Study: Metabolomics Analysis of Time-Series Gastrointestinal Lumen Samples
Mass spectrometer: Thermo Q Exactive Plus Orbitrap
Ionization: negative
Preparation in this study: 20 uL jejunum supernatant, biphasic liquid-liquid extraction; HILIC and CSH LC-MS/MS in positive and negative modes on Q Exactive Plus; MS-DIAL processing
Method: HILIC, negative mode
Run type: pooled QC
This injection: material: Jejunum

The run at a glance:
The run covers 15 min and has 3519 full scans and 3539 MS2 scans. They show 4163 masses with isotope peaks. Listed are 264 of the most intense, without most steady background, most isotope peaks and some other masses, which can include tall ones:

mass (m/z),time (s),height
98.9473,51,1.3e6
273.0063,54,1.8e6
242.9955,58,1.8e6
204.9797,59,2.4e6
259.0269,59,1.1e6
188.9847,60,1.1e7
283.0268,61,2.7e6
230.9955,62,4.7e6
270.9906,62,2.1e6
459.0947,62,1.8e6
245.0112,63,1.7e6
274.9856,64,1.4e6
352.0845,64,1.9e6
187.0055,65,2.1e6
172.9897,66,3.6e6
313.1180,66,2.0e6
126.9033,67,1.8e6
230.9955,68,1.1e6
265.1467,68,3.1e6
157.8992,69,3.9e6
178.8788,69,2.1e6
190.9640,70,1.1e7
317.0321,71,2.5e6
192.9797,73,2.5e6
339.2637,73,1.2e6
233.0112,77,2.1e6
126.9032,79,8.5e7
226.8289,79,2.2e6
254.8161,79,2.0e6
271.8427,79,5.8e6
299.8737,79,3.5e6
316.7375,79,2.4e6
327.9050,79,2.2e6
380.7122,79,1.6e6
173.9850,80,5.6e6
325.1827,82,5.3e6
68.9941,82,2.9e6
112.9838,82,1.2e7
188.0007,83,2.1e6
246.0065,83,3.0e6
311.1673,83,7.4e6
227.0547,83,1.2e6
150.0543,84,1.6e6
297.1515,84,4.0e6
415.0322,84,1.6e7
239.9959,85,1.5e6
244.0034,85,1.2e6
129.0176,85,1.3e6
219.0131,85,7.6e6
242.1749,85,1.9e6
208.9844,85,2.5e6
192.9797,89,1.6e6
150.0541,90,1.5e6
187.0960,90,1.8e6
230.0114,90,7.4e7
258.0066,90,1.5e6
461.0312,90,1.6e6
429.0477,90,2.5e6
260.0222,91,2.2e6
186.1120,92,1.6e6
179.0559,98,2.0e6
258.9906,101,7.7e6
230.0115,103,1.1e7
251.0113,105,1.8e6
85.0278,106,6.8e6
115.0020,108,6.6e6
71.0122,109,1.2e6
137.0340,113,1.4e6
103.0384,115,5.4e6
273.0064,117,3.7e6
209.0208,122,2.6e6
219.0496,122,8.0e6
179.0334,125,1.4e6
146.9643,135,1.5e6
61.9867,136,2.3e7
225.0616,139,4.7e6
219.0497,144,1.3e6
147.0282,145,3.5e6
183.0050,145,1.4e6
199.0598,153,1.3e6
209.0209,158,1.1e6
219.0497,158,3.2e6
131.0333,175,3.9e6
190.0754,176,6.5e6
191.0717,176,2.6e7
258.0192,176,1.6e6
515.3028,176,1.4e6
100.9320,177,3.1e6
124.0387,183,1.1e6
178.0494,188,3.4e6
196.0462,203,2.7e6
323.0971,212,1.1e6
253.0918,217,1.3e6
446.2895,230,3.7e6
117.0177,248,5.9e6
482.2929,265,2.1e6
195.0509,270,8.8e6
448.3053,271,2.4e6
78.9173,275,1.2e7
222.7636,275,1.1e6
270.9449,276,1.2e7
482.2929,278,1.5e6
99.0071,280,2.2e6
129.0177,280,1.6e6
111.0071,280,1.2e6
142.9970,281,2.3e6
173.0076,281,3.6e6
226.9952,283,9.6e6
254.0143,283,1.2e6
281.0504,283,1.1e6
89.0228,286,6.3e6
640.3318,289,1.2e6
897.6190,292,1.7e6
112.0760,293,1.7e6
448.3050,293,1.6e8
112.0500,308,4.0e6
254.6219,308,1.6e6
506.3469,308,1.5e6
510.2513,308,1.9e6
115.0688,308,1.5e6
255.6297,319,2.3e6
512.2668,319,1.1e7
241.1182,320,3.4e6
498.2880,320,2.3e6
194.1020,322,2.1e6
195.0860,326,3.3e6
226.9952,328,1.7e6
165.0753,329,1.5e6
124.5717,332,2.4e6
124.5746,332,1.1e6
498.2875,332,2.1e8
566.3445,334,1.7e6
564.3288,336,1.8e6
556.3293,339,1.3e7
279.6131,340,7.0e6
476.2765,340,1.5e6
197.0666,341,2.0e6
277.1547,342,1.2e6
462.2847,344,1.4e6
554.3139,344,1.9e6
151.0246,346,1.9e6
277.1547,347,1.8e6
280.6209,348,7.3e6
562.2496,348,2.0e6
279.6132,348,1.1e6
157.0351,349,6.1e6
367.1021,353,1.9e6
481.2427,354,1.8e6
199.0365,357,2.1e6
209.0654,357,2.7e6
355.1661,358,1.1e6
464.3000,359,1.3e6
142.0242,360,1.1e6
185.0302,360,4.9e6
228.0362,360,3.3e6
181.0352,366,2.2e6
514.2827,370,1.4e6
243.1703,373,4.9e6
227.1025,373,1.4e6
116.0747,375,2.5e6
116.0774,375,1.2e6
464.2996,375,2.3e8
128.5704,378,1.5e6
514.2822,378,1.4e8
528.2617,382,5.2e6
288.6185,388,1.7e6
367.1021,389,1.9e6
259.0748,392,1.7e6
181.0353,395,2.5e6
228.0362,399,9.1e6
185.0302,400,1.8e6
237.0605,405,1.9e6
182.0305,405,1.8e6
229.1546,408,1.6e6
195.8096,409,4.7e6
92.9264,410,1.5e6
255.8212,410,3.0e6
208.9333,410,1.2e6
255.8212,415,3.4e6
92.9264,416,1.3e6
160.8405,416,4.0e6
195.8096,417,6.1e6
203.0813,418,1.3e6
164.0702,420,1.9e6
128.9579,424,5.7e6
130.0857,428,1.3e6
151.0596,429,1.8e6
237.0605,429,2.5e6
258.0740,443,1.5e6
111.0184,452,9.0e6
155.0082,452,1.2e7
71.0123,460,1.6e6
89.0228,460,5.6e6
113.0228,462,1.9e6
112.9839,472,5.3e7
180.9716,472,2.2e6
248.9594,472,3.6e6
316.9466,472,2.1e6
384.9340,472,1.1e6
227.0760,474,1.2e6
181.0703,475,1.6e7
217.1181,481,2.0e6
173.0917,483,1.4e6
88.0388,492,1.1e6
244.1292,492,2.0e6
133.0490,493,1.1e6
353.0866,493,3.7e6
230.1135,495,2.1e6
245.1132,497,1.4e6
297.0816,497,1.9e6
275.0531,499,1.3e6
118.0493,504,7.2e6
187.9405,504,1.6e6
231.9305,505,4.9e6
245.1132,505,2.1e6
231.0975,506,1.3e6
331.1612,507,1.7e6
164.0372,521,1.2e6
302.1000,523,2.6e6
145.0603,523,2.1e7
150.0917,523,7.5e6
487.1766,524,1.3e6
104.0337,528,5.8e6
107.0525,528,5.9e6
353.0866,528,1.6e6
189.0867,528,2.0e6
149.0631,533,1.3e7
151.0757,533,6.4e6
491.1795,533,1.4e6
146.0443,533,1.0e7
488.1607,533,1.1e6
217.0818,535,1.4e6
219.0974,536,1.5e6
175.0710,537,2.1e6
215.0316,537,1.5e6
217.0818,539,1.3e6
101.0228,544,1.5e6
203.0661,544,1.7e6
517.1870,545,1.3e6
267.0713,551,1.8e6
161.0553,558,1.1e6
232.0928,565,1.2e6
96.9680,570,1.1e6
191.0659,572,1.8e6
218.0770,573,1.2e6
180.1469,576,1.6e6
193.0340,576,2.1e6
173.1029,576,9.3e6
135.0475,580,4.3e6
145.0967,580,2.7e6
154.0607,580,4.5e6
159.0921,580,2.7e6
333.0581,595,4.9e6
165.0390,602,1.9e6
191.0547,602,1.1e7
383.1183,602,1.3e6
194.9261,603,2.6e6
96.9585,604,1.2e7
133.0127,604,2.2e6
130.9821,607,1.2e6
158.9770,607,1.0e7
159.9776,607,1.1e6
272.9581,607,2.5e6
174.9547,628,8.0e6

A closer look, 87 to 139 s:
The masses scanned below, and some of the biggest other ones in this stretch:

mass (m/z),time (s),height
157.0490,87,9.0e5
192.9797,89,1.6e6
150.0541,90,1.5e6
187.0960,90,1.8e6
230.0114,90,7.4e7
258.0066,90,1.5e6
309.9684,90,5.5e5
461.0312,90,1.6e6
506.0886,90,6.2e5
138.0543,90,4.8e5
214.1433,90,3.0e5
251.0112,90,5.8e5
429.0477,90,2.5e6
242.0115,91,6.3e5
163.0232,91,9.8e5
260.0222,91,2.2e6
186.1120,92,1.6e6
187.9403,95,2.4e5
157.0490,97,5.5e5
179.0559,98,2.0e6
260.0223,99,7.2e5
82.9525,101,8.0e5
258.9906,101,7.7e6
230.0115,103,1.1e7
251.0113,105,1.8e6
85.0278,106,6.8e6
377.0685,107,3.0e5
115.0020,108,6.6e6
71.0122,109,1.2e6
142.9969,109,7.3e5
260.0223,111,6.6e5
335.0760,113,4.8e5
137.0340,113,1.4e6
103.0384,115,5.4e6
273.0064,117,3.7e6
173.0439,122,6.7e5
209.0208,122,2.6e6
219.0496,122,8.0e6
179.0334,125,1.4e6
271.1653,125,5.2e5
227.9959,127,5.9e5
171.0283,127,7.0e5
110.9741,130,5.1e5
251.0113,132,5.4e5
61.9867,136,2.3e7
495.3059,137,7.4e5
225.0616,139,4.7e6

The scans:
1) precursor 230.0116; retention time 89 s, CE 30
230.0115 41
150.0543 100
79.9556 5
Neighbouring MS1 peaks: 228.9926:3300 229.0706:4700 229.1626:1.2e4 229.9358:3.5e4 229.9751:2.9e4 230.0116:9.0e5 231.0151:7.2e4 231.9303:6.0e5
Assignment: C8H9NO5S, seen as [M-H]-; assigned to Paracetamol sulfate, CC(=O)Nc1ccc(OS(=O)(=O)O)cc1.
Structure candidates for C8H9NO5S [M-H]-, most likely first:
Paracetamol sulfate, CC(=O)Nc1ccc(OS(=O)(=O)O)cc1 96%
something else 4%
Annotated peaks:
150.0543 = C8H8NO2- loss of SO3
230.0115 = precursor

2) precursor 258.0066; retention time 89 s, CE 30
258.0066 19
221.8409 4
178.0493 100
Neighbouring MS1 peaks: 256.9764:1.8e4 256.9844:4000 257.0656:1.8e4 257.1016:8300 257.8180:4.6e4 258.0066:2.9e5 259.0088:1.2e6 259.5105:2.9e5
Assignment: Precursor loses SO3 to 178.0493.

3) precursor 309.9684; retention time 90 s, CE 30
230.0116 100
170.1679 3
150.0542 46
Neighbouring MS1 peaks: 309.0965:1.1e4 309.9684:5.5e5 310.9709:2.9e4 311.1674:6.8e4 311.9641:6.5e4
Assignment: Likely formula C8H9NO8S2 ([M-H]-, ion C8H8NO8S2-). A better scan would help confirm this.
Annotated peaks:
150.0542 = C8H8NO2- loss of O6S2
230.0116 = C8H8NO5S- loss of SO3

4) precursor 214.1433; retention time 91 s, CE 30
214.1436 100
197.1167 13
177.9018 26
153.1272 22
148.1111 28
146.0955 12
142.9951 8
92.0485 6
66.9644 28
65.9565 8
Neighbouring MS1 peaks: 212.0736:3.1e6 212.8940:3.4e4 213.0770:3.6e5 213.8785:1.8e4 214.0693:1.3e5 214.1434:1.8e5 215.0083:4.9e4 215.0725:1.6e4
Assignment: Tentative composition C11H20NO3-.
Annotated peaks:
92.0485 = C6H6N-
146.0955 = C10H12N-
148.1111 = C10H14N-
153.1272 = C10H17O- loss of CH3NO2
197.1167 = C11H17O3- loss of NH3
214.1436 = precursor

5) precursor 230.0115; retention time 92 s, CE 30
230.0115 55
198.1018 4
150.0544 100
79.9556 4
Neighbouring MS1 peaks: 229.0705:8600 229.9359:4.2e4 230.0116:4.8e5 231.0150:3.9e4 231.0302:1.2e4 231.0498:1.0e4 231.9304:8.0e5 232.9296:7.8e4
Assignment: Likely formula C8H9NO5S ([M-H]-, ion C8H8NO5S-).
Structure candidates for C8H9NO5S [M-H]-, most likely first:
Paracetamol sulfate, CC(=O)Nc1ccc(OS(=O)(=O)O)cc1 32%
Benzeneacetamide-4-O-sulphate, NC(=O)Cc1ccc(OS(=O)(=O)O)cc1 6%
something else 62%
Annotated peaks:
150.0544 = C8H8NO2- loss of SO3
230.0115 = precursor

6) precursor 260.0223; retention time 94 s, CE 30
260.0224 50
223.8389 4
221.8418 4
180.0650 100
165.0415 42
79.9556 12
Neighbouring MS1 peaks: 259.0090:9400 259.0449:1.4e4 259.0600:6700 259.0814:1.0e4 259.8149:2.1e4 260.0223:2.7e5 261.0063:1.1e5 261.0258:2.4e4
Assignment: Likely formula C9H11NO6S ([M-H]-, ion C9H10NO6S-).
Structure candidates for C9H11NO6S [M-H]-, most likely first:
(4-acetamido-2-methoxyphenyl) hydrogen sulfate, COc1cc(NC(C)=O)ccc1OS(=O)(=O)O 33%
something else 67%
Annotated peaks:
180.0650 = C9H10NO3- loss of SO3
260.0224 = precursor

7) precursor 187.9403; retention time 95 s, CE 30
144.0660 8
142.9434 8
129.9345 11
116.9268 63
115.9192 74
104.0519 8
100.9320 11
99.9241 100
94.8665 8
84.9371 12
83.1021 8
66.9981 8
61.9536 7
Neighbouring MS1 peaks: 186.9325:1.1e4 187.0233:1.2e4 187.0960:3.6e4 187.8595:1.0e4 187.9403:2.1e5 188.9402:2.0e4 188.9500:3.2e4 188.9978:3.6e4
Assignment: Reads as inorganic or metal-containing ion.

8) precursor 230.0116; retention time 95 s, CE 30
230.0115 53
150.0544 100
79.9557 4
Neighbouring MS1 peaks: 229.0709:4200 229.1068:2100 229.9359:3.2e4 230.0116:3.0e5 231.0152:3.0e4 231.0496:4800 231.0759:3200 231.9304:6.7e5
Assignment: Likely Paracetamol sulfate, CC(=O)Nc1ccc(OS(=O)(=O)O)cc1 or a close isomer (C8H9NO5S, [M-H]-).
Structure candidates for C8H9NO5S [M-H]-, most likely first:
Paracetamol sulfate, CC(=O)Nc1ccc(OS(=O)(=O)O)cc1 44%
something else 56%
Annotated peaks:
150.0544 = C8H8NO2- loss of SO3
230.0115 = precursor

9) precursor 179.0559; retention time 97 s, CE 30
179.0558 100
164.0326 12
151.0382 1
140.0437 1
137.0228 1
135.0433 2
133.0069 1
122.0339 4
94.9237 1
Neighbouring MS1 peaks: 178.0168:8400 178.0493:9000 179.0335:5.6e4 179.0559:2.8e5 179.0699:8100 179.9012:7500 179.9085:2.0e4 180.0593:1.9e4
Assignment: Likely formula C7H8N4O2 ([M-H]-, ion C7H7N4O2-).
Structure candidates for C7H8N4O2 [M-H]-, most likely first:
Theophylline, Cn1c(=O)c2[nH]cnc2n(C)c1=O 23%
1,9-dimethyl-7H-purine-6,8-dione, Cn1cnc2c([nH]c(=O)n2C)c1=O 8%
Paraxanthine, Cn1c(O)nc2ncn(C)c2c1=O 6%
1,7-dimethyl-9H-purine-6,8-dione, Cn1cnc2[nH]c(=O)n(C)c2c1=O 4%
something else 59%
Annotated peaks:
122.0339 = C5H4N3O- loss of C2H3NO
179.0558 = precursor

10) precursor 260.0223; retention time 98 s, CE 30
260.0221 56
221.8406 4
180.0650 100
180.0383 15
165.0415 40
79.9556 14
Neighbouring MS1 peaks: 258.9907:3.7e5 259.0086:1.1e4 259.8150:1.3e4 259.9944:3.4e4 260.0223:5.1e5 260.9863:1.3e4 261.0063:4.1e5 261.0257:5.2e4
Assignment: Likely formula C9H11NO6S ([M-H]-, ion C9H10NO6S-).
Structure candidates for C9H11NO6S [M-H]-, most likely first:
(4-acetamido-2-methoxyphenyl) hydrogen sulfate, COc1cc(NC(C)=O)ccc1OS(=O)(=O)O 33%
something else 67%
Annotated peaks:
180.0650 = C9H10NO3- loss of SO3
260.0221 = precursor

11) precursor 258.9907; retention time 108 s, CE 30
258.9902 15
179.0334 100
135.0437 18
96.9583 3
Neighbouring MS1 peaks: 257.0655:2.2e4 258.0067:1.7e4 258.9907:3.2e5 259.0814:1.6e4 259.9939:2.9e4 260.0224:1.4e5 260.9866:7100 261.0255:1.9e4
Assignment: Likely formula C9H8O7S ([M-H]-, ion C9H7O7S-).
Annotated peaks:
135.0437 = C8H7O2- loss of CO5S
179.0334 = C9H7O4- loss of SO3
258.9902 = precursor

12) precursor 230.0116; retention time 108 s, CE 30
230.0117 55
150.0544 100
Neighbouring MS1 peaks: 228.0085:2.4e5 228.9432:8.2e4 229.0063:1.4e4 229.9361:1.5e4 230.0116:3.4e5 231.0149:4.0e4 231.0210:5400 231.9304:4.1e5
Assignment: Likely formula C8H9NO5S ([M-H]-, ion C8H8NO5S-).
Structure candidates for C8H9NO5S [M-H]-, most likely first:
Paracetamol sulfate, CC(=O)Nc1ccc(OS(=O)(=O)O)cc1 14%
Benzeneacetamide-4-O-sulphate, NC(=O)Cc1ccc(OS(=O)(=O)O)cc1 4%
something else 82%
Annotated peaks:
150.0544 = C8H8NO2- loss of SO3
230.0117 = precursor

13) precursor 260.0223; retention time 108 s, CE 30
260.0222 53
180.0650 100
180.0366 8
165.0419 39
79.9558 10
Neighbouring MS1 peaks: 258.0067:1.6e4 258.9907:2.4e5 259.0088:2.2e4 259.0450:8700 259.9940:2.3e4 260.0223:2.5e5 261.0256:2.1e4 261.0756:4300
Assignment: Likely formula C9H11NO6S ([M-H]-, ion C9H10NO6S-).
Structure candidates for C9H11NO6S [M-H]-, most likely first:
(4-acetamido-2-methoxyphenyl) hydrogen sulfate, COc1cc(NC(C)=O)ccc1OS(=O)(=O)O 33%
something else 67%
Annotated peaks:
180.0650 = C9H10NO3- loss of SO3
260.0222 = precursor

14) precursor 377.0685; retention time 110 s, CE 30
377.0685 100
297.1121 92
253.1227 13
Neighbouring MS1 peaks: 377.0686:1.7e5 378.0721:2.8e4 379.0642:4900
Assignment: Likely formula C18H18O7S ([M-H]-, ion C18H17O7S-).
Structure candidates for C18H18O7S [M-H]-, most likely first:
Enterolactone 3''-sulfate, O=C1OCC(Cc2cccc(OS(=O)(=O)O)c2)C1Cc1cccc(O)c1 27%
Enterolactone 3'-sulfate, O=C1OCC(Cc2cccc(O)c2)C1Cc1cccc(OS(=O)(=O)O)c1 27%
something else 46%
Annotated peaks:
253.1227 = C17H17O2- loss of CO5S
297.1121 = C18H17O4- loss of SO3
377.0685 = precursor

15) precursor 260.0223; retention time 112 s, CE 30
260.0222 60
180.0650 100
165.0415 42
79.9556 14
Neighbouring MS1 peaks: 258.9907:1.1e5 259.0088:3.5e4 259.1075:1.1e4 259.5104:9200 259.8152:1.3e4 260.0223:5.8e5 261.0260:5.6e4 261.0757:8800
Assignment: Likely formula C9H11NO6S ([M-H]-, ion C9H10NO6S-).
Structure candidates for C9H11NO6S [M-H]-, most likely first:
(4-acetamido-2-methoxyphenyl) hydrogen sulfate, COc1cc(NC(C)=O)ccc1OS(=O)(=O)O 33%
something else 67%
Annotated peaks:
180.0650 = C9H10NO3- loss of SO3
260.0222 = precursor

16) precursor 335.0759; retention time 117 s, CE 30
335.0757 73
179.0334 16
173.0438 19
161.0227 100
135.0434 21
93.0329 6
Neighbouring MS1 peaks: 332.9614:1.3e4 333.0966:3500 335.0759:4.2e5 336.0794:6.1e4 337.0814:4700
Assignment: Likely formula C16H16O8 ([M-H]-, ion C16H15O8-). Likely class: Cinnamic acids and derivatives.
Structure candidates for C16H16O8 [M-H]-, most likely first:
3-Caffeoylquinic acid lactone, O=C(C=Cc1ccc(O)c(O)c1)OC1CC2(O)CC(OC2=O)C1O 10%
4-Caffeoyl-1,5-quinide, O=C(C=Cc1ccc(O)c(O)c1)OC1C(O)CC2(O)CC1OC2=O 9%
4-o-caffeoylshikimic acid, O=C(C=Cc1ccc(O)c(O)c1)OC1C(O)C=C(C(=O)O)CC1O 4%
Dactylifric acid, O=C(C=Cc1ccc(O)c(O)c1)OC1C=C(C(=O)O)CC(O)C1O 4%
O=C(C=Cc1ccc(O)c(O)c1)OC1CC2(O)CC(O)C1OC2=O 3%
something else 70%
Annotated peaks:
93.0329 = C6H5O-
135.0434 = C8H7O2-
161.0227 = C9H5O3- loss of C7H10O5
173.0438 = C7H9O5- loss of C9H6O3
179.0334 = C9H7O4- loss of C7H8O4
335.0757 = precursor

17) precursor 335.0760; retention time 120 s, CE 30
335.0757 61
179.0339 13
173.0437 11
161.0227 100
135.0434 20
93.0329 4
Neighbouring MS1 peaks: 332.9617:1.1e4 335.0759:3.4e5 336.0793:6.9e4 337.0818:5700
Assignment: Likely formula C16H16O8 ([M-H]-, ion C16H15O8-). Likely class: Cinnamic acids and derivatives.
Structure candidates for C16H16O8 [M-H]-, most likely first:
3-Caffeoylquinic acid lactone, O=C(C=Cc1ccc(O)c(O)c1)OC1CC2(O)CC(OC2=O)C1O 10%
4-Caffeoyl-1,5-quinide, O=C(C=Cc1ccc(O)c(O)c1)OC1C(O)CC2(O)CC1OC2=O 9%
4-o-caffeoylshikimic acid, O=C(C=Cc1ccc(O)c(O)c1)OC1C(O)C=C(C(=O)O)CC1O 4%
Dactylifric acid, O=C(C=Cc1ccc(O)c(O)c1)OC1C=C(C(=O)O)CC(O)C1O 4%
O=C(C=Cc1ccc(O)c(O)c1)OC1CC2(O)CC(O)C1OC2=O 3%
something else 70%
Annotated peaks:
93.0329 = C6H5O-
135.0434 = C8H7O2-
161.0227 = C9H5O3- loss of C7H10O5
173.0437 = C7H9O5- loss of C9H6O3
179.0339 = C9H7O4- loss of C7H8O4
335.0757 = precursor

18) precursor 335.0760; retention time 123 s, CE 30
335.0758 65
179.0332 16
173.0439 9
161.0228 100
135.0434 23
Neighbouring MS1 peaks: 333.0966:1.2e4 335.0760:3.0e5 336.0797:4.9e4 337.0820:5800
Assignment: Likely formula C16H16O8 ([M-H]-, ion C16H15O8-).
Structure candidates for C16H16O8 [M-H]-, most likely first:
3-Caffeoylquinic acid lactone, O=C(C=Cc1ccc(O)c(O)c1)OC1CC2(O)CC(OC2=O)C1O 10%
4-Caffeoyl-1,5-quinide, O=C(C=Cc1ccc(O)c(O)c1)OC1C(O)CC2(O)CC1OC2=O 9%
4-o-caffeoylshikimic acid, O=C(C=Cc1ccc(O)c(O)c1)OC1C(O)C=C(C(=O)O)CC1O 4%
Dactylifric acid, O=C(C=Cc1ccc(O)c(O)c1)OC1C=C(C(=O)O)CC(O)C1O 4%
O=C(C=Cc1ccc(O)c(O)c1)OC1CC2(O)CC(O)C1OC2=O 3%
something else 70%
Annotated peaks:
135.0434 = C8H7O2-
161.0228 = C9H5O3- loss of C7H10O5
173.0439 = C7H9O5- loss of C9H6O3
179.0332 = C9H7O4- loss of C7H8O4
335.0758 = precursor

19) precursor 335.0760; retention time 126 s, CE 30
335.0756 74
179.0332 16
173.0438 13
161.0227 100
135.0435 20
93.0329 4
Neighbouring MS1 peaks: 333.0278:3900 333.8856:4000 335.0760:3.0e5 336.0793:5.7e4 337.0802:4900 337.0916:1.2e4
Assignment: Likely formula C16H16O8 ([M-H]-, ion C16H15O8-).
Structure candidates for C16H16O8 [M-H]-, most likely first:
3-Caffeoylquinic acid lactone, O=C(C=Cc1ccc(O)c(O)c1)OC1CC2(O)CC(OC2=O)C1O 10%
4-Caffeoyl-1,5-quinide, O=C(C=Cc1ccc(O)c(O)c1)OC1C(O)CC2(O)CC1OC2=O 9%
4-o-caffeoylshikimic acid, O=C(C=Cc1ccc(O)c(O)c1)OC1C(O)C=C(C(=O)O)CC1O 4%
Dactylifric acid, O=C(C=Cc1ccc(O)c(O)c1)OC1C=C(C(=O)O)CC(O)C1O 4%
O=C(C=Cc1ccc(O)c(O)c1)OC1CC2(O)CC(O)C1OC2=O 3%
something else 70%
Annotated peaks:
135.0435 = C8H7O2-
161.0227 = C9H5O3- loss of C7H10O5
173.0438 = C7H9O5- loss of C9H6O3
179.0332 = C9H7O4- loss of C7H8O4
335.0756 = precursor

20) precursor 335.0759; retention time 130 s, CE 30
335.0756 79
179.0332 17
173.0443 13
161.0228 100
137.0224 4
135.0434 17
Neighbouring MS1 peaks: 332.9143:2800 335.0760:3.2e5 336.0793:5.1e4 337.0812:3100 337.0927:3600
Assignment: Likely formula C16H16O8 ([M-H]-, ion C16H15O8-). Likely class: Cinnamic acids and derivatives.
Structure candidates for C16H16O8 [M-H]-, most likely first:
3-Caffeoylquinic acid lactone, O=C(C=Cc1ccc(O)c(O)c1)OC1CC2(O)CC(OC2=O)C1O 10%
4-Caffeoyl-1,5-quinide, O=C(C=Cc1ccc(O)c(O)c1)OC1C(O)CC2(O)CC1OC2=O 9%
4-o-caffeoylshikimic acid, O=C(C=Cc1ccc(O)c(O)c1)OC1C(O)C=C(C(=O)O)CC1O 4%
Dactylifric acid, O=C(C=Cc1ccc(O)c(O)c1)OC1C=C(C(=O)O)CC(O)C1O 4%
O=C(C=Cc1ccc(O)c(O)c1)OC1CC2(O)CC(O)C1OC2=O 3%
something else 70%
Annotated peaks:
135.0434 = C8H7O2-
161.0228 = C9H5O3- loss of C7H10O5
173.0443 = C7H9O5- loss of C9H6O3
179.0332 = C9H7O4- loss of C7H8O4
335.0756 = precursor

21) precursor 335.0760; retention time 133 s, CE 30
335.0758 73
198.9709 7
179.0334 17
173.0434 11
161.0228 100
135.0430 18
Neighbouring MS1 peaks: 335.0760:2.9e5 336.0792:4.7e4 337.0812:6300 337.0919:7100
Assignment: Likely formula C16H16O8 ([M-H]-, ion C16H15O8-).
Structure candidates for C16H16O8 [M-H]-, most likely first:
3-Caffeoylquinic acid lactone, O=C(C=Cc1ccc(O)c(O)c1)OC1CC2(O)CC(OC2=O)C1O 10%
4-Caffeoyl-1,5-quinide, O=C(C=Cc1ccc(O)c(O)c1)OC1C(O)CC2(O)CC1OC2=O 9%
4-o-caffeoylshikimic acid, O=C(C=Cc1ccc(O)c(O)c1)OC1C(O)C=C(C(=O)O)CC1O 4%
Dactylifric acid, O=C(C=Cc1ccc(O)c(O)c1)OC1C=C(C(=O)O)CC(O)C1O 4%
O=C(C=Cc1ccc(O)c(O)c1)OC1CC2(O)CC(O)C1OC2=O 3%
something else 70%
Annotated peaks:
135.0430 = C8H7O2-
161.0228 = C9H5O3- loss of C7H10O5
173.0434 = C7H9O5- loss of C9H6O3
179.0334 = C9H7O4- loss of C7H8O4
335.0758 = precursor

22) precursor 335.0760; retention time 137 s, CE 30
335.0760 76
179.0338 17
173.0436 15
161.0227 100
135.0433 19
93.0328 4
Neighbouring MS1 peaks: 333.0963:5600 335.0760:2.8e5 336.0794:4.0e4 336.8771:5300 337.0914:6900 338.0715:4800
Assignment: Likely formula C16H16O8 ([M-H]-, ion C16H15O8-).
Structure candidates for C16H16O8 [M-H]-, most likely first:
3-Caffeoylquinic acid lactone, O=C(C=Cc1ccc(O)c(O)c1)OC1CC2(O)CC(OC2=O)C1O 10%
4-Caffeoyl-1,5-quinide, O=C(C=Cc1ccc(O)c(O)c1)OC1C(O)CC2(O)CC1OC2=O 9%
4-o-caffeoylshikimic acid, O=C(C=Cc1ccc(O)c(O)c1)OC1C(O)C=C(C(=O)O)CC1O 4%
Dactylifric acid, O=C(C=Cc1ccc(O)c(O)c1)OC1C=C(C(=O)O)CC(O)C1O 4%
O=C(C=Cc1ccc(O)c(O)c1)OC1CC2(O)CC(O)C1OC2=O 3%
something else 70%
Annotated peaks:
135.0433 = C8H7O2-
161.0227 = C9H5O3- loss of C7H10O5
173.0436 = C7H9O5- loss of C9H6O3
179.0338 = C9H7O4- loss of C7H8O4
335.0760 = precursor

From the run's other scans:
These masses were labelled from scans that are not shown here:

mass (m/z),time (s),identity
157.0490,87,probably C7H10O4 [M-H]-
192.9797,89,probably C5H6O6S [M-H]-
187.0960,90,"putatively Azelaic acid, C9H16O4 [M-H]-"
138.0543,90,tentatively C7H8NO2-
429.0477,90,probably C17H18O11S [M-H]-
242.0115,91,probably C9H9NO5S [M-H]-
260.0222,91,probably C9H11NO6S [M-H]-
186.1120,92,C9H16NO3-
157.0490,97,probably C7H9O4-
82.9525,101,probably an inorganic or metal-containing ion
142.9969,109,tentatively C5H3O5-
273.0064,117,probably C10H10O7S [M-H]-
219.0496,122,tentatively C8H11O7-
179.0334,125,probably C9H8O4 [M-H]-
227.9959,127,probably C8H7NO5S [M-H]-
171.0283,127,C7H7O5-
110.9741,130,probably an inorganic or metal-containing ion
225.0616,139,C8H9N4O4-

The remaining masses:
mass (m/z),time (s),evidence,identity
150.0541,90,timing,probably an in-source fragment of the molecule that gives 230.0114 (Paracetamol sulfate)
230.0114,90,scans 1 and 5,"Paracetamol sulfate, C8H9NO5S [M-H]-"
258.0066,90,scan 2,unassigned
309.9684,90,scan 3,probably C8H9NO8S2 [M-H]-
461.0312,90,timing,probably [2M-H]- of the molecule that gives 230.0114 (Paracetamol sulfate)
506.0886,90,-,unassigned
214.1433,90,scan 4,tentatively C11H20NO3-
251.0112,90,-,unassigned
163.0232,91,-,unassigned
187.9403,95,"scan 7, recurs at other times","probably an inorganic or metal-containing ion (perhaps background, or a peak's tail)"
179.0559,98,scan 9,probably C7H8N4O2 [M-H]-
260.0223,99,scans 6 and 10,probably C9H11NO6S [M-H]-
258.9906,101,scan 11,probably C9H8O7S [M-H]-
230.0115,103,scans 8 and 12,"likely Paracetamol sulfate or an isomer, C8H9NO5S [M-H]-"
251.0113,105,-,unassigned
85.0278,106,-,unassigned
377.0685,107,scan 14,probably C18H18O7S [M-H]-
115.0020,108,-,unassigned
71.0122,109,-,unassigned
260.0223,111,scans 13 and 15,probably C9H11NO6S [M-H]-
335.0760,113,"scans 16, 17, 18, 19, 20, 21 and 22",probably C16H16O8 [M-H]-
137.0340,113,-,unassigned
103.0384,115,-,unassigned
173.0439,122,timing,probably [M-H]- of the molecule that gives 219.0496 (tentatively C7H10O5)
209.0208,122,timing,probably [M+Cl]- of the molecule that gives 219.0496 (tentatively C7H10O5)
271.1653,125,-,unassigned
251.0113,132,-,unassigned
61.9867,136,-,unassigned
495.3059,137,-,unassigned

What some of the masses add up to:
- At 90 s, 3 masses probably come from one molecule, Paracetamol sulfate (C8H9NO5S): 230.0114 [M-H]-, 461.0312 [2M-H]- and 150.0541 fragment.
- At 122 s, 3 masses probably come from one molecule, C7H10O5: 219.0496 [M+HCOO]-, 173.0439 [M-H]- and 209.0208 [M+Cl]-.